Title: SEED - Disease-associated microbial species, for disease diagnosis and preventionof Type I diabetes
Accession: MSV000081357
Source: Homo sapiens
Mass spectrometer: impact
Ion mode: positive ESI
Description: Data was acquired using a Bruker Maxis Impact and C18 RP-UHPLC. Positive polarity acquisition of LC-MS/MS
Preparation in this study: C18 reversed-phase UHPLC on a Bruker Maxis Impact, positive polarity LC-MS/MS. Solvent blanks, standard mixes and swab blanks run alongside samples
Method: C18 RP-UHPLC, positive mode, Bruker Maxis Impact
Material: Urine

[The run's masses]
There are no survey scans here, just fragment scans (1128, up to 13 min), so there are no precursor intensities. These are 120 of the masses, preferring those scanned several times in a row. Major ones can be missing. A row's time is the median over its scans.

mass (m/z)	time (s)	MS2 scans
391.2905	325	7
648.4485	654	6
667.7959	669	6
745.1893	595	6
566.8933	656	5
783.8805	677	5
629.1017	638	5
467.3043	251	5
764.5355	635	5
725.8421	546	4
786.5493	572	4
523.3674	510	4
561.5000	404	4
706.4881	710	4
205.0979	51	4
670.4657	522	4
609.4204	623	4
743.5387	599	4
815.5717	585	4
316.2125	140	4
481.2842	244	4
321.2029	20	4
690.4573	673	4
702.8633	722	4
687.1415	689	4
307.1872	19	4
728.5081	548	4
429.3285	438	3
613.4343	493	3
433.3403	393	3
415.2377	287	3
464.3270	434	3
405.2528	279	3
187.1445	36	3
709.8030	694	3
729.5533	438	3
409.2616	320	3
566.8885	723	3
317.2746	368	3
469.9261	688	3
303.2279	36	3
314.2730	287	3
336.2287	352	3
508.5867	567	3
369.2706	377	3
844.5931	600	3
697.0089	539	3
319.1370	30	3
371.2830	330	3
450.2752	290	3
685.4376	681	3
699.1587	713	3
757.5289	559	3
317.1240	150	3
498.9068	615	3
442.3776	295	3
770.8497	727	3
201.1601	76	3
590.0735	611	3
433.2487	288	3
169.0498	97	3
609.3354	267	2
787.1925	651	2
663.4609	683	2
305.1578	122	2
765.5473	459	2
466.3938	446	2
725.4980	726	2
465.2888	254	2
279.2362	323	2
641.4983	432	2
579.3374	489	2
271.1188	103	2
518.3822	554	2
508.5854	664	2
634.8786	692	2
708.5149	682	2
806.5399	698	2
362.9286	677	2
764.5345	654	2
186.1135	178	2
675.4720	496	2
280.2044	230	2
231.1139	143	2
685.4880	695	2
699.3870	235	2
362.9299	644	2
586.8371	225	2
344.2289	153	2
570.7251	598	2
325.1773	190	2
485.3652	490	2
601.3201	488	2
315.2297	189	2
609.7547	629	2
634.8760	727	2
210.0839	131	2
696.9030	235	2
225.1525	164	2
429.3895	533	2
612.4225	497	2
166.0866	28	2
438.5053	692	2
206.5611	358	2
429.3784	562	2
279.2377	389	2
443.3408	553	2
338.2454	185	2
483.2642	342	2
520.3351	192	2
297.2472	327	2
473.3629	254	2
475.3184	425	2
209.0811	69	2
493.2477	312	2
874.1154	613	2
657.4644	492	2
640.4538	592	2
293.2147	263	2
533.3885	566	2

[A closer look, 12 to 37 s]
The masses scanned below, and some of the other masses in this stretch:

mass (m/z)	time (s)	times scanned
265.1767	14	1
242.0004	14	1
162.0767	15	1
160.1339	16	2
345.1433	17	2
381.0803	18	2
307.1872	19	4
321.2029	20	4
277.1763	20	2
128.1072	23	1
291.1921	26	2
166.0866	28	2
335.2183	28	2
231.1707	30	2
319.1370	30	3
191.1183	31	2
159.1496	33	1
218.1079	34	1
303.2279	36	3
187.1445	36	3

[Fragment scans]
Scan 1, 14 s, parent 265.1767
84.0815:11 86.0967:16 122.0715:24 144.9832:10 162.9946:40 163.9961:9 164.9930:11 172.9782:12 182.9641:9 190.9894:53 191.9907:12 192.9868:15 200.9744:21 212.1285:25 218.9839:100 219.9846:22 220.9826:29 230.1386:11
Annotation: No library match. Formula: undetermined. Precursor loses H2O + NH3 to 230.1386. Small ions: 86.0967 C5H12N+, 84.0815 C5H10N+. Often a marker: 86.0967 (leucine or isoleucine immonium); isomers are possible.

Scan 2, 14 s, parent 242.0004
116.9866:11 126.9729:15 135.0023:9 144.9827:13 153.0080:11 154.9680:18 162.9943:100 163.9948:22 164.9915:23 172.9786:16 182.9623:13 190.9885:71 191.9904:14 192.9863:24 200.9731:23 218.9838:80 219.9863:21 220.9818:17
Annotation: Reads as inorganic or metal-containing ion.

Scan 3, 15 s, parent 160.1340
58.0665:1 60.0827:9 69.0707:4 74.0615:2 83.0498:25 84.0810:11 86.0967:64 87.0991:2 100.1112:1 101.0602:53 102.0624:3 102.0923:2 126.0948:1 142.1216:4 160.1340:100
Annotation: The ion is C8H18NO2+.
Assigned peaks:
- 69.0707 C5H9+ (C3H9NO2 lost)
- 83.0498 C5H7O+
- 84.0810 C5H10N+ (C3H8O2 lost)
- 86.0967 C5H12N+ (C3H6O2 lost)
- 101.0602 C5H9O2+ (C3H9N lost)
- 160.1340 C8H18NO2+ precursor

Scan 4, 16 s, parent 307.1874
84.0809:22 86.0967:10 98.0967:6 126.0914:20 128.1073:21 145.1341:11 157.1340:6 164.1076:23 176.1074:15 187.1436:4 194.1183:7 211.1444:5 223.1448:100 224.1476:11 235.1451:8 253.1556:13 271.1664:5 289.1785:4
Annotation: Ion C13H27N2O6+, likely [M+H]+ of C13H26N2O6; structure open.
Structure candidates for C13H26N2O6 [M+H]+, most likely first:
- 18% CC(=O)NCCCCCNCC(=O)C(O)C(O)C(O)CO (in silico)
- 3% CC(=O)NCCCCCNCC1(O)OC(CO)C(O)C1O (in silico)
- 79% something else
Assigned peaks:
- 84.0809 C5H10N+
- 86.0967 C5H12N+
- 98.0967 C6H12N+
- 126.0914 C7H12NO+ (C6H15NO5 lost)
- 128.1073 C7H14NO+ (C6H13NO5 lost)
- 145.1341 C7H17N2O+ (C6H10O5 lost)
- 157.1340 C8H17N2O+ (C5H10O5 lost)
- 164.1076 C10H14NO+
- 176.1074 C11H14NO+
- 194.1183 C11H16NO2+
- 211.1444 C11H19N2O2+
- 223.1448 C12H19N2O2+
- 235.1451 C13H19N2O2+
- 253.1556 C13H21N2O3+ (3 H2O lost)
- 271.1664 C13H23N2O4+ (2 H2O lost)
- 289.1785 C13H25N2O5+ (H2O lost)

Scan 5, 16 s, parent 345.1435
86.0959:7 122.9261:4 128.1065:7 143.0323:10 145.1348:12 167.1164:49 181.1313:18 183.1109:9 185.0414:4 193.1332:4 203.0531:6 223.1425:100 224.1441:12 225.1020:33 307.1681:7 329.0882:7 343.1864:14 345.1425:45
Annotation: Elutes with scan 4, and the two masses fit one molecule, C13H26N2O6, as [M+H]+ there and [M+K]+ here. The ion is then C13H26KN2O6+.
Assigned peaks:
- 86.0959 C5H12N+
- 128.1065 C7H14NO+
- 145.1348 C7H17N2O+
- 193.1332 C11H17N2O+
- 225.1020 C9H18KN2O2+ (C4H8O4 lost)
- 345.1425 C13H26KN2O6+ precursor

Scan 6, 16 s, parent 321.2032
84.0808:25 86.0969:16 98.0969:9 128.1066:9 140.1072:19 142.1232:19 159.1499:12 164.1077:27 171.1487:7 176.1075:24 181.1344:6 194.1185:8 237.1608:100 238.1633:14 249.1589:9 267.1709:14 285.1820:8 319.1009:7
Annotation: Ion C14H29N2O6+, likely [M+H]+ of C14H28N2O6; structure open.
Structure candidates for C14H28N2O6 [M+H]+, most likely first:
- 20% CCC(=O)NCCCCCNCC(=O)C(O)C(O)C(O)CO (in silico)
- 80% something else
Assigned peaks:
- 84.0808 C5H10N+
- 86.0969 C5H12N+
- 98.0969 C6H12N+
- 128.1066 C7H14NO+ (C7H15NO5 lost)
- 140.1072 C8H14NO+ (C6H15NO5 lost)
- 142.1232 C8H16NO+ (C6H13NO5 lost)
- 159.1499 C8H19N2O+ (C6H10O5 lost)
- 164.1077 C10H14NO+
- 171.1487 C9H19N2O+ (C5H10O5 lost)
- 176.1075 C11H14NO+
- 194.1185 C11H16NO2+
- 237.1608 C13H21N2O2+
- 249.1589 C14H21N2O2+
- 267.1709 C14H23N2O3+ (3 H2O lost)
- 285.1820 C14H25N2O4+ (2 H2O lost)

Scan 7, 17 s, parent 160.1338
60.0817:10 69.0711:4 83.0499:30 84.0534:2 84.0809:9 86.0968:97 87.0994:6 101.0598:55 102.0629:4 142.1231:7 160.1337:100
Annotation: The ion is C8H18NO2+.
Assigned peaks:
- 60.0817 C3H10N+ (C5H8O2 lost)
- 83.0499 C5H7O+
- 84.0809 C5H10N+ (C3H8O2 lost)
- 86.0968 C5H12N+ (C3H6O2 lost)
- 101.0598 C5H9O2+ (C3H9N lost)
- 142.1231 C8H16NO+ (H2O lost)
- 160.1337 C8H18NO2+ precursor

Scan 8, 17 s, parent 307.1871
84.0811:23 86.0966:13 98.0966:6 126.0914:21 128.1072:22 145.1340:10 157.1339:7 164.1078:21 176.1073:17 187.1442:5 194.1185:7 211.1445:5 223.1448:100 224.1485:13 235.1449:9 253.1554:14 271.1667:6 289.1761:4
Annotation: Ion C13H27N2O6+, likely [M+H]+ of C13H26N2O6; structure open. Likely class: Organooxygen compounds.
Structure candidates for C13H26N2O6 [M+H]+, most likely first:
- 18% CC(=O)NCCCCCNCC(=O)C(O)C(O)C(O)CO (in silico)
- 3% CC(=O)NCCCCCNCC1(O)OC(CO)C(O)C1O (in silico)
- 79% something else
Assigned peaks:
- 84.0811 C5H10N+
- 86.0966 C5H12N+
- 98.0966 C6H12N+
- 126.0914 C7H12NO+ (C6H15NO5 lost)
- 128.1072 C7H14NO+ (C6H13NO5 lost)
- 145.1340 C7H17N2O+ (C6H10O5 lost)
- 157.1339 C8H17N2O+ (C5H10O5 lost)
- 164.1078 C10H14NO+
- 176.1073 C11H14NO+
- 187.1442 C9H19N2O2+ (C4H8O4 lost)
- 194.1185 C11H16NO2+
- 211.1445 C11H19N2O2+
- 223.1448 C12H19N2O2+
- 235.1449 C13H19N2O2+
- 253.1554 C13H21N2O3+ (3 H2O lost)
- 271.1667 C13H23N2O4+ (2 H2O lost)
- 289.1761 C13H25N2O5+ (H2O lost)

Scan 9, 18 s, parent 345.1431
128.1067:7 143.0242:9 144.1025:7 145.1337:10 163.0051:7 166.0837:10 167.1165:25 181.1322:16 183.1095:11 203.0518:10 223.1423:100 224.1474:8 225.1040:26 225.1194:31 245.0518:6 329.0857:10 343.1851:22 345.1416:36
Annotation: Appears at about the same time as scan 4, and the two masses fit one molecule, C13H26N2O6, as [M+H]+ there and [M+K]+ here. The ion is then C13H26KN2O6+.

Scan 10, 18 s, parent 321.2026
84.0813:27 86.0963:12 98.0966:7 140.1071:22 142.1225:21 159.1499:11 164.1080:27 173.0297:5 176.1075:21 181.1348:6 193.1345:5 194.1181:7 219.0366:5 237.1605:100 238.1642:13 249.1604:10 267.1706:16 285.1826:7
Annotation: Ion C14H29N2O6+, likely [M+H]+ of C14H28N2O6; structure open.
Structure candidates for C14H28N2O6 [M+H]+, most likely first:
- 20% CCC(=O)NCCCCCNCC(=O)C(O)C(O)C(O)CO (in silico)
- 80% something else
Assigned peaks:
- 84.0813 C5H10N+
- 86.0963 C5H12N+
- 98.0966 C6H12N+
- 140.1071 C8H14NO+ (C6H15NO5 lost)
- 142.1225 C8H16NO+ (C6H13NO5 lost)
- 159.1499 C8H19N2O+ (C6H10O5 lost)
- 164.1080 C10H14NO+
- 176.1075 C11H14NO+
- 193.1345 C11H17N2O+
- 194.1181 C11H16NO2+
- 237.1605 C13H21N2O2+
- 249.1604 C14H21N2O2+
- 267.1706 C14H23N2O3+ (3 H2O lost)
- 285.1826 C14H25N2O4+ (2 H2O lost)

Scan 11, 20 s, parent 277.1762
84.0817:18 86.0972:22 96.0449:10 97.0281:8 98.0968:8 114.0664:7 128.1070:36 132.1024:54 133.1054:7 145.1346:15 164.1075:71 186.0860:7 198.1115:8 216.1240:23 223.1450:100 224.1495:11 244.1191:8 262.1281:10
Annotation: Ion C12H25N2O5+, likely [M+H]+ of C12H24N2O5; structure open.
Structure candidates for C12H24N2O5 [M+H]+, most likely first:
- 14% CC(=O)NCCCCCNCC(=O)C(O)C(O)CO (in silico)
- 4% CC(=O)NCCCCCNCC1(O)OCC(O)C1O (in silico)
- 3% CC(=O)NCCCCCNCC1OC(O)C(O)C1O (in silico)
- 79% something else
Assigned peaks:
- 84.0817 C5H10N+ (C7H15NO5 lost)
- 86.0972 C5H12N+ (C7H13NO5 lost)
- 96.0449 C5H6NO+
- 97.0281 C5H5O2+
- 98.0968 C6H12N+ (C6H13NO5 lost)
- 128.1070 C7H14NO+ (C5H11NO4 lost)
- 132.1024 C6H14NO2+ (C6H11NO3 lost)
- 145.1346 C7H17N2O+ (C5H8O4 lost)
- 164.1075 C10H14NO+
- 216.1240 C10H18NO4+ (C2H7NO lost)
- 223.1450 C12H19N2O2+ (3 H2O lost)

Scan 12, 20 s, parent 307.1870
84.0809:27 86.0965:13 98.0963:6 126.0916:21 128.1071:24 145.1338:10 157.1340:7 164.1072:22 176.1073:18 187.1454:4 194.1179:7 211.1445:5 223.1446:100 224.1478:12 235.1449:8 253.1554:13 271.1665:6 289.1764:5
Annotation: Ion C13H27N2O6+, likely [M+H]+ of C13H26N2O6; structure open. Likely class: Organooxygen compounds.
Structure candidates for C13H26N2O6 [M+H]+, most likely first:
- 18% CC(=O)NCCCCCNCC(=O)C(O)C(O)C(O)CO (in silico)
- 3% CC(=O)NCCCCCNCC1(O)OC(CO)C(O)C1O (in silico)
- 79% something else
Assigned peaks:
- 84.0809 C5H10N+
- 86.0965 C5H12N+
- 98.0963 C6H12N+
- 126.0916 C7H12NO+ (C6H15NO5 lost)
- 128.1071 C7H14NO+ (C6H13NO5 lost)
- 145.1338 C7H17N2O+ (C6H10O5 lost)
- 157.1340 C8H17N2O+ (C5H10O5 lost)
- 164.1072 C10H14NO+
- 176.1073 C11H14NO+
- 187.1454 C9H19N2O2+ (C4H8O4 lost)
- 194.1179 C11H16NO2+
- 211.1445 C11H19N2O2+
- 223.1446 C12H19N2O2+
- 235.1449 C13H19N2O2+
- 253.1554 C13H21N2O3+ (3 H2O lost)
- 271.1665 C13H23N2O4+ (2 H2O lost)
- 289.1764 C13H25N2O5+ (H2O lost)

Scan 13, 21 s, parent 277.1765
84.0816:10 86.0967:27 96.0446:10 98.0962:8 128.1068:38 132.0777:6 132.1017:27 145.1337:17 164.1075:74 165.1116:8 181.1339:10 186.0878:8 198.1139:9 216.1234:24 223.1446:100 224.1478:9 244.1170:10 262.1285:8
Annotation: Ion C12H25N2O5+, likely [M+H]+ of C12H24N2O5; structure open.
Structure candidates for C12H24N2O5 [M+H]+, most likely first:
- 14% CC(=O)NCCCCCNCC(=O)C(O)C(O)CO (in silico)
- 4% CC(=O)NCCCCCNCC1(O)OCC(O)C1O (in silico)
- 3% CC(=O)NCCCCCNCC1OC(O)C(O)C1O (in silico)
- 79% something else
Assigned peaks:
- 84.0816 C5H10N+ (C7H15NO5 lost)
- 86.0967 C5H12N+ (C7H13NO5 lost)
- 96.0446 C5H6NO+
- 98.0962 C6H12N+ (C6H13NO5 lost)
- 128.1068 C7H14NO+ (C5H11NO4 lost)
- 132.1017 C6H14NO2+ (C6H11NO3 lost)
- 145.1337 C7H17N2O+ (C5H8O4 lost)
- 164.1075 C10H14NO+
- 181.1339 C10H17N2O+
- 198.1139 C10H16NO3+
- 216.1234 C10H18NO4+ (C2H7NO lost)
- 223.1446 C12H19N2O2+ (3 H2O lost)

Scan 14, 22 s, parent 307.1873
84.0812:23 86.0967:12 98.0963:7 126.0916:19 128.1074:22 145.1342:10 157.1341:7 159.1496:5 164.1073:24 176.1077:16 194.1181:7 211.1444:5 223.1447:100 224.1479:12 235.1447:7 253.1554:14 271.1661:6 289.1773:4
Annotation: Ion C13H27N2O6+, likely [M+H]+ of C13H26N2O6; structure open. Likely class: Organooxygen compounds.
Structure candidates for C13H26N2O6 [M+H]+, most likely first:
- 18% CC(=O)NCCCCCNCC(=O)C(O)C(O)C(O)CO (in silico)
- 3% CC(=O)NCCCCCNCC1(O)OC(CO)C(O)C1O (in silico)
- 79% something else
Assigned peaks:
- 84.0812 C5H10N+
- 86.0967 C5H12N+
- 98.0963 C6H12N+
- 126.0916 C7H12NO+ (C6H15NO5 lost)
- 128.1074 C7H14NO+ (C6H13NO5 lost)
- 145.1342 C7H17N2O+ (C6H10O5 lost)
- 157.1341 C8H17N2O+ (C5H10O5 lost)
- 159.1496 C8H19N2O+ (C5H8O5 lost)
- 164.1073 C10H14NO+
- 176.1077 C11H14NO+
- 194.1181 C11H16NO2+
- 211.1444 C11H19N2O2+
- 223.1447 C12H19N2O2+
- 235.1447 C13H19N2O2+
- 253.1554 C13H21N2O3+ (3 H2O lost)
- 271.1661 C13H23N2O4+ (2 H2O lost)

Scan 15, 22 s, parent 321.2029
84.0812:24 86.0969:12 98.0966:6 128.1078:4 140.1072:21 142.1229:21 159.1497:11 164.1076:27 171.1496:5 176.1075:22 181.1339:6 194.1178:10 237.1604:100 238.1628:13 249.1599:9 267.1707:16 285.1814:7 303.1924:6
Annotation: Ion C14H29N2O6+, likely [M+H]+ of C14H28N2O6; structure open.
Structure candidates for C14H28N2O6 [M+H]+, most likely first:
- 20% CCC(=O)NCCCCCNCC(=O)C(O)C(O)C(O)CO (in silico)
- 80% something else
Assigned peaks:
- 84.0812 C5H10N+
- 86.0969 C5H12N+
- 98.0966 C6H12N+
- 128.1078 C7H14NO+ (C7H15NO5 lost)
- 140.1072 C8H14NO+ (C6H15NO5 lost)
- 142.1229 C8H16NO+ (C6H13NO5 lost)
- 159.1497 C8H19N2O+ (C6H10O5 lost)
- 164.1076 C10H14NO+
- 171.1496 C9H19N2O+ (C5H10O5 lost)
- 176.1075 C11H14NO+
- 194.1178 C11H16NO2+
- 237.1604 C13H21N2O2+
- 249.1599 C14H21N2O2+
- 267.1707 C14H23N2O3+ (3 H2O lost)
- 285.1814 C14H25N2O4+ (2 H2O lost)
- 303.1924 C14H27N2O5+ (H2O lost)

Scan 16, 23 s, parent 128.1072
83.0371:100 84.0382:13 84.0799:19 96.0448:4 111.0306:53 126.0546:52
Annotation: Ion C7H14NO+, likely [M+H]+ of C7H13NO; structure open. Much of the strong signal is not assigned to this ion.

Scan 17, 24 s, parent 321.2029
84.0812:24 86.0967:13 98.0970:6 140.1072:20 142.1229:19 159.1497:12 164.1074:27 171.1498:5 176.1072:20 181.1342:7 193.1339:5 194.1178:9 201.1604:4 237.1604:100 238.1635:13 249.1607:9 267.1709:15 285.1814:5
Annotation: Ion C14H29N2O6+, likely [M+H]+ of C14H28N2O6; structure open.
Structure candidates for C14H28N2O6 [M+H]+, most likely first:
- 20% CCC(=O)NCCCCCNCC(=O)C(O)C(O)C(O)CO (in silico)
- 80% something else
Assigned peaks:
- 84.0812 C5H10N+
- 86.0967 C5H12N+
- 98.0970 C6H12N+
- 140.1072 C8H14NO+ (C6H15NO5 lost)
- 142.1229 C8H16NO+ (C6H13NO5 lost)
- 159.1497 C8H19N2O+ (C6H10O5 lost)
- 164.1074 C10H14NO+
- 171.1498 C9H19N2O+ (C5H10O5 lost)
- 176.1072 C11H14NO+
- 193.1339 C11H17N2O+
- 194.1178 C11H16NO2+
- 201.1604 C10H21N2O2+ (C4H8O4 lost)
- 237.1604 C13H21N2O2+
- 249.1607 C14H21N2O2+
- 267.1709 C14H23N2O3+ (3 H2O lost)
- 285.1814 C14H25N2O4+ (2 H2O lost)

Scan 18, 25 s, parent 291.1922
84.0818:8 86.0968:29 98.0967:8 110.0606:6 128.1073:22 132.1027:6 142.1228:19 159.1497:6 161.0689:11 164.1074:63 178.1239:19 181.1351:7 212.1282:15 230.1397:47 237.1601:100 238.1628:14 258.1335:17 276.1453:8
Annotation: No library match. Tentative formulas, best first: C13H27N2O5+ 0.32. Precursor loses 3 H2O to 237.1601. Small ions: 98.0967 C6H12N+, 86.0968 C5H12N+, 84.0818 C5H10N+. Often a marker: 86.0968 (leucine or isoleucine immonium); isomers are possible.

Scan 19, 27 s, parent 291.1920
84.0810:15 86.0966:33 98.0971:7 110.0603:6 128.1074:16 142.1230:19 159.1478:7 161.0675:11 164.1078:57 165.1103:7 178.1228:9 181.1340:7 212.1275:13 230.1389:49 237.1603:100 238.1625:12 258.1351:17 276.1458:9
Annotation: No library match. Tentative formulas, best first: C13H27N2O5+ 0.27. Precursor loses 3 H2O to 237.1603. Small ions: 98.0971 C6H12N+, 86.0966 C5H12N+, 84.0810 C5H10N+. Often a marker: 86.0966 (leucine or isoleucine immonium); isomers are possible.

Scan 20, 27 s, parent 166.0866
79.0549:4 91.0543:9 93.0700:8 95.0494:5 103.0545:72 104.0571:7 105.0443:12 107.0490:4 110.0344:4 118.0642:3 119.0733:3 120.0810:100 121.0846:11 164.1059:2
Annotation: Phenylalanine, C9H11NO2, [M+H]+, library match (level 2). SMILES NC(Cc1ccccc1)C(=O)O. Compound class: Organic acids and derivatives > Carboxylic acids and derivatives.
Assigned peaks:
- 79.0549 C6H7+ (C3H5NO2 lost)
- 91.0543 C7H7+ benzyl/tropylium
- 93.0700 C7H9+ (C2H3NO2 lost)
- 95.0494 C6H7O+ (C3H5NO lost)
- 103.0545 C8H7+ (CH5NO2 lost)
- 120.0810 C8H10N+ phenylalanine immonium

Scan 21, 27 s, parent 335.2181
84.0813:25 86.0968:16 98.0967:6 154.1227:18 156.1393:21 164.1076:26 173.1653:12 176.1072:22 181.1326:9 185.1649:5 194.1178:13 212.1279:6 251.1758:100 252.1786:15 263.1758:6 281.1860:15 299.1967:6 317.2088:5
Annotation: Ion C15H31N2O6+, likely [M+H]+ of C15H30N2O6; structure open.
Structure candidates for C15H30N2O6 [M+H]+, most likely first:
- 11% CCCC(=O)NCCCCCNCC(=O)C(O)C(O)C(O)CO (in silico)
- 89% something else
Assigned peaks:
- 84.0813 C5H10N+
- 86.0968 C5H12N+
- 98.0967 C6H12N+
- 154.1227 C9H16NO+ (C6H15NO5 lost)
- 156.1393 C9H18NO+ (C6H13NO5 lost)
- 164.1076 C10H14NO+
- 173.1653 C9H21N2O+ (C6H10O5 lost)
- 176.1072 C11H14NO+
- 185.1649 C10H21N2O+ (C5H10O5 lost)
- 251.1758 C14H23N2O2+
- 263.1758 C15H23N2O2+
- 281.1860 C15H25N2O3+ (3 H2O lost)
- 299.1967 C15H27N2O4+ (2 H2O lost)
- 317.2088 C15H29N2O5+ (H2O lost)

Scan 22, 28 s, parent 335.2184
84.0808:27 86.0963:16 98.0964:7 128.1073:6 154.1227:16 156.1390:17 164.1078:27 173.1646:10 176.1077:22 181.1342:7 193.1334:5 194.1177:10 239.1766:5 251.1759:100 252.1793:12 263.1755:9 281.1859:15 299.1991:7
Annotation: Ion C15H31N2O6+, likely [M+H]+ of C15H30N2O6; structure open.
Structure candidates for C15H30N2O6 [M+H]+, most likely first:
- 11% CCCC(=O)NCCCCCNCC(=O)C(O)C(O)C(O)CO (in silico)
- 89% something else
Assigned peaks:
- 84.0808 C5H10N+
- 86.0963 C5H12N+
- 98.0964 C6H12N+
- 128.1073 C7H14NO+
- 154.1227 C9H16NO+ (C6H15NO5 lost)
- 156.1390 C9H18NO+ (C6H13NO5 lost)
- 164.1078 C10H14NO+
- 173.1646 C9H21N2O+ (C6H10O5 lost)
- 176.1077 C11H14NO+
- 181.1342 C10H17N2O+
- 239.1766 C13H23N2O2+
- 251.1759 C14H23N2O2+
- 263.1755 C15H23N2O2+
- 281.1859 C15H25N2O3+ (3 H2O lost)
- 299.1991 C15H27N2O4+ (2 H2O lost)

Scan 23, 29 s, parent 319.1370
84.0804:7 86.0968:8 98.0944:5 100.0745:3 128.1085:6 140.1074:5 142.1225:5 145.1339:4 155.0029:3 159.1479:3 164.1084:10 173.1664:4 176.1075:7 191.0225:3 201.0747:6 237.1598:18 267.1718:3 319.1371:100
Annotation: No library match. Formula: undetermined. Small ions: 164.1084 C10H14NO+, 128.1085 C7H14NO+, 86.0968 C5H12N+, 84.0804 C5H10N+. Often a marker: 86.0968 (leucine or isoleucine immonium), 84.0804 (lysine or pipecolate immonium); isomers are possible.

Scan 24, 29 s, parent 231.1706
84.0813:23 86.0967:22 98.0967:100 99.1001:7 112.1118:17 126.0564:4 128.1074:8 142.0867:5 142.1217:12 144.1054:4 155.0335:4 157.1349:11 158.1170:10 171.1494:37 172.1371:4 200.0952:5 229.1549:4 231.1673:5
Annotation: Ion C11H23N2O3+, likely [M+H]+ of C11H22N2O3; structure open.
Assigned peaks:
- 84.0813 C5H10N+ (C6H13NO3 lost)
- 86.0967 C5H12N+ (C6H11NO3 lost)
- 98.0967 C6H12N+ (C5H11NO3 lost)
- 112.1118 C7H14N+ (C4H9NO3 lost)
- 128.1074 C7H14NO+ (C4H9NO2 lost)
- 142.0867 C7H12NO2+ (C4H11NO lost)
- 157.1349 C8H17N2O+ (C3H6O2 lost)
- 158.1170 C8H16NO2+ (C3H7NO lost)
- 171.1494 C9H19N2O+ (C2H4O2 lost)

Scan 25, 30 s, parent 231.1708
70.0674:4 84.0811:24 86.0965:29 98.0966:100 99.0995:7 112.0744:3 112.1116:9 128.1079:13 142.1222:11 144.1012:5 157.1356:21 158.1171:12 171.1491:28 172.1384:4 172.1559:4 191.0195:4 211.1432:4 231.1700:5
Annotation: Ion C11H23N2O3+, likely [M+H]+ of C11H22N2O3; structure open.
Assigned peaks:
- 84.0811 C5H10N+ (C6H13NO3 lost)
- 86.0965 C5H12N+ (C6H11NO3 lost)
- 98.0966 C6H12N+ (C5H11NO3 lost)
- 112.1116 C7H14N+ (C4H9NO3 lost)
- 128.1079 C7H14NO+ (C4H9NO2 lost)
- 142.1222 C8H16NO+ (C3H7NO2 lost)
- 144.1012 C7H14NO2+ (C4H9NO lost)
- 158.1171 C8H16NO2+ (C3H7NO lost)
- 171.1491 C9H19N2O+ (C2H4O2 lost)
- 231.1700 C11H23N2O3+ precursor

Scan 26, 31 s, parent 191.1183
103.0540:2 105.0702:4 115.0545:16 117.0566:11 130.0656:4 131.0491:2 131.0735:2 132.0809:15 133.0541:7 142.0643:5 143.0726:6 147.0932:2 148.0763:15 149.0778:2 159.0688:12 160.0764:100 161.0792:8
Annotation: Ion C11H15N2O+, likely [M+H]+ of C11H14N2O; structure open.
Structure candidates for C11H14N2O [M+H]+, most likely first:
- 41% N-Methylserotonin, CNCCc1c[nH]c2ccc(O)cc12
- 8% Norpsilocin, CNCCc1c[nH]c2cccc(O)c12
- 51% something else
Assigned peaks:
- 105.0702 C8H9+ (C3H6N2O lost)
- 115.0545 C9H7+ (C2H8N2O lost)
- 117.0566 C8H7N+•
- 132.0809 C9H10N+ (C2H5NO lost)
- 148.0763 C9H10NO+ (C2H5N lost)
- 159.0688 C10H9NO+•
- 160.0764 C10H10NO+ (CH5N lost)

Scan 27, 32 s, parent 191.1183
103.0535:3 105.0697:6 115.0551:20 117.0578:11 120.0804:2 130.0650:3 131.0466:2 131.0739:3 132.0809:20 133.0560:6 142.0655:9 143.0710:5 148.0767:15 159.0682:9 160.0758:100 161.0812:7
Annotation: Ion C11H15N2O+, likely [M+H]+ of C11H14N2O; structure open.
Structure candidates for C11H14N2O [M+H]+, most likely first:
- 41% N-Methylserotonin, CNCCc1c[nH]c2ccc(O)cc12
- 8% Norpsilocin, CNCCc1c[nH]c2cccc(O)c12
- 51% something else
Assigned peaks:
- 105.0697 C8H9+ (C3H6N2O lost)
- 115.0551 C9H7+ (C2H8N2O lost)
- 117.0578 C8H7N+•
- 132.0809 C9H10N+ (C2H5NO lost)
- 142.0655 C10H8N+
- 148.0767 C9H10NO+ (C2H5N lost)
- 160.0758 C10H10NO+ (CH5N lost)

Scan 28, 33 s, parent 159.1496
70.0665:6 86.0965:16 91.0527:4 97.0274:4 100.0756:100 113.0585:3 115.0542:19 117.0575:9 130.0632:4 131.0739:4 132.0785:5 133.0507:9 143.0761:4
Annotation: Ion C8H19N2O+, likely [M+H]+ of C8H18N2O; structure open.
Assigned peaks:
- 86.0965 C5H12N+ (C3H7NO lost)
- 100.0756 C5H10NO+ (C3H9N lost)

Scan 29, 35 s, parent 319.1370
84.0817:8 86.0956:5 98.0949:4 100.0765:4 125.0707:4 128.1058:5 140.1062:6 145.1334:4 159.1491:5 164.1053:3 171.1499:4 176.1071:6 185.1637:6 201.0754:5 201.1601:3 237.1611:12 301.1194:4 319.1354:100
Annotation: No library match. Formula: undetermined. Small ions: 100.0765 C5H10NO+, 86.0956 C5H12N+, 84.0817 C5H10N+. Often a marker: 86.0956 (leucine or isoleucine immonium), 84.0817 (lysine or pipecolate immonium); isomers are possible.

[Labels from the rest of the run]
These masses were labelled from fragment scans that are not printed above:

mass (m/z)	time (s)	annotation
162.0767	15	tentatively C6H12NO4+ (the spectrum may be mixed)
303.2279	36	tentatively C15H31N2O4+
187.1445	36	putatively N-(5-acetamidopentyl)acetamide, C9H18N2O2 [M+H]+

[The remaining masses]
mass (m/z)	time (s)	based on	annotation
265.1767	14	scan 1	unlabelled
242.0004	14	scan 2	probably an inorganic or metal-containing ion
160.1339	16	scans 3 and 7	C8H18NO2+
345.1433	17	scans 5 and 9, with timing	probably [M+K]+ of the molecule that gives 307.1872 (C13H26N2O6)
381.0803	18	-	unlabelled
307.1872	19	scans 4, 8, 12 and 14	probably C13H26N2O6 [M+H]+
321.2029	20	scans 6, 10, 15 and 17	probably C14H28N2O6 [M+H]+
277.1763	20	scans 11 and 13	probably C12H24N2O5 [M+H]+
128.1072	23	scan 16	probably C7H13NO [M+H]+ (the spectrum may be mixed)
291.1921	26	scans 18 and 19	unlabelled
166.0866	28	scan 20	putatively Phenylalanine, C9H11NO2 [M+H]+
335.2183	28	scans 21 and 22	probably C15H30N2O6 [M+H]+
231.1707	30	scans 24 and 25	probably C11H22N2O3 [M+H]+
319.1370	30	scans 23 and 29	unlabelled
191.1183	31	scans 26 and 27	probably C11H14N2O [M+H]+
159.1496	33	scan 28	probably C8H18N2O [M+H]+
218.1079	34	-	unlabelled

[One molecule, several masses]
- At 19 s, 2 masses probably come from one molecule, C13H26N2O6: 307.1872 [M+H]+ and 345.1433 [M+K]+.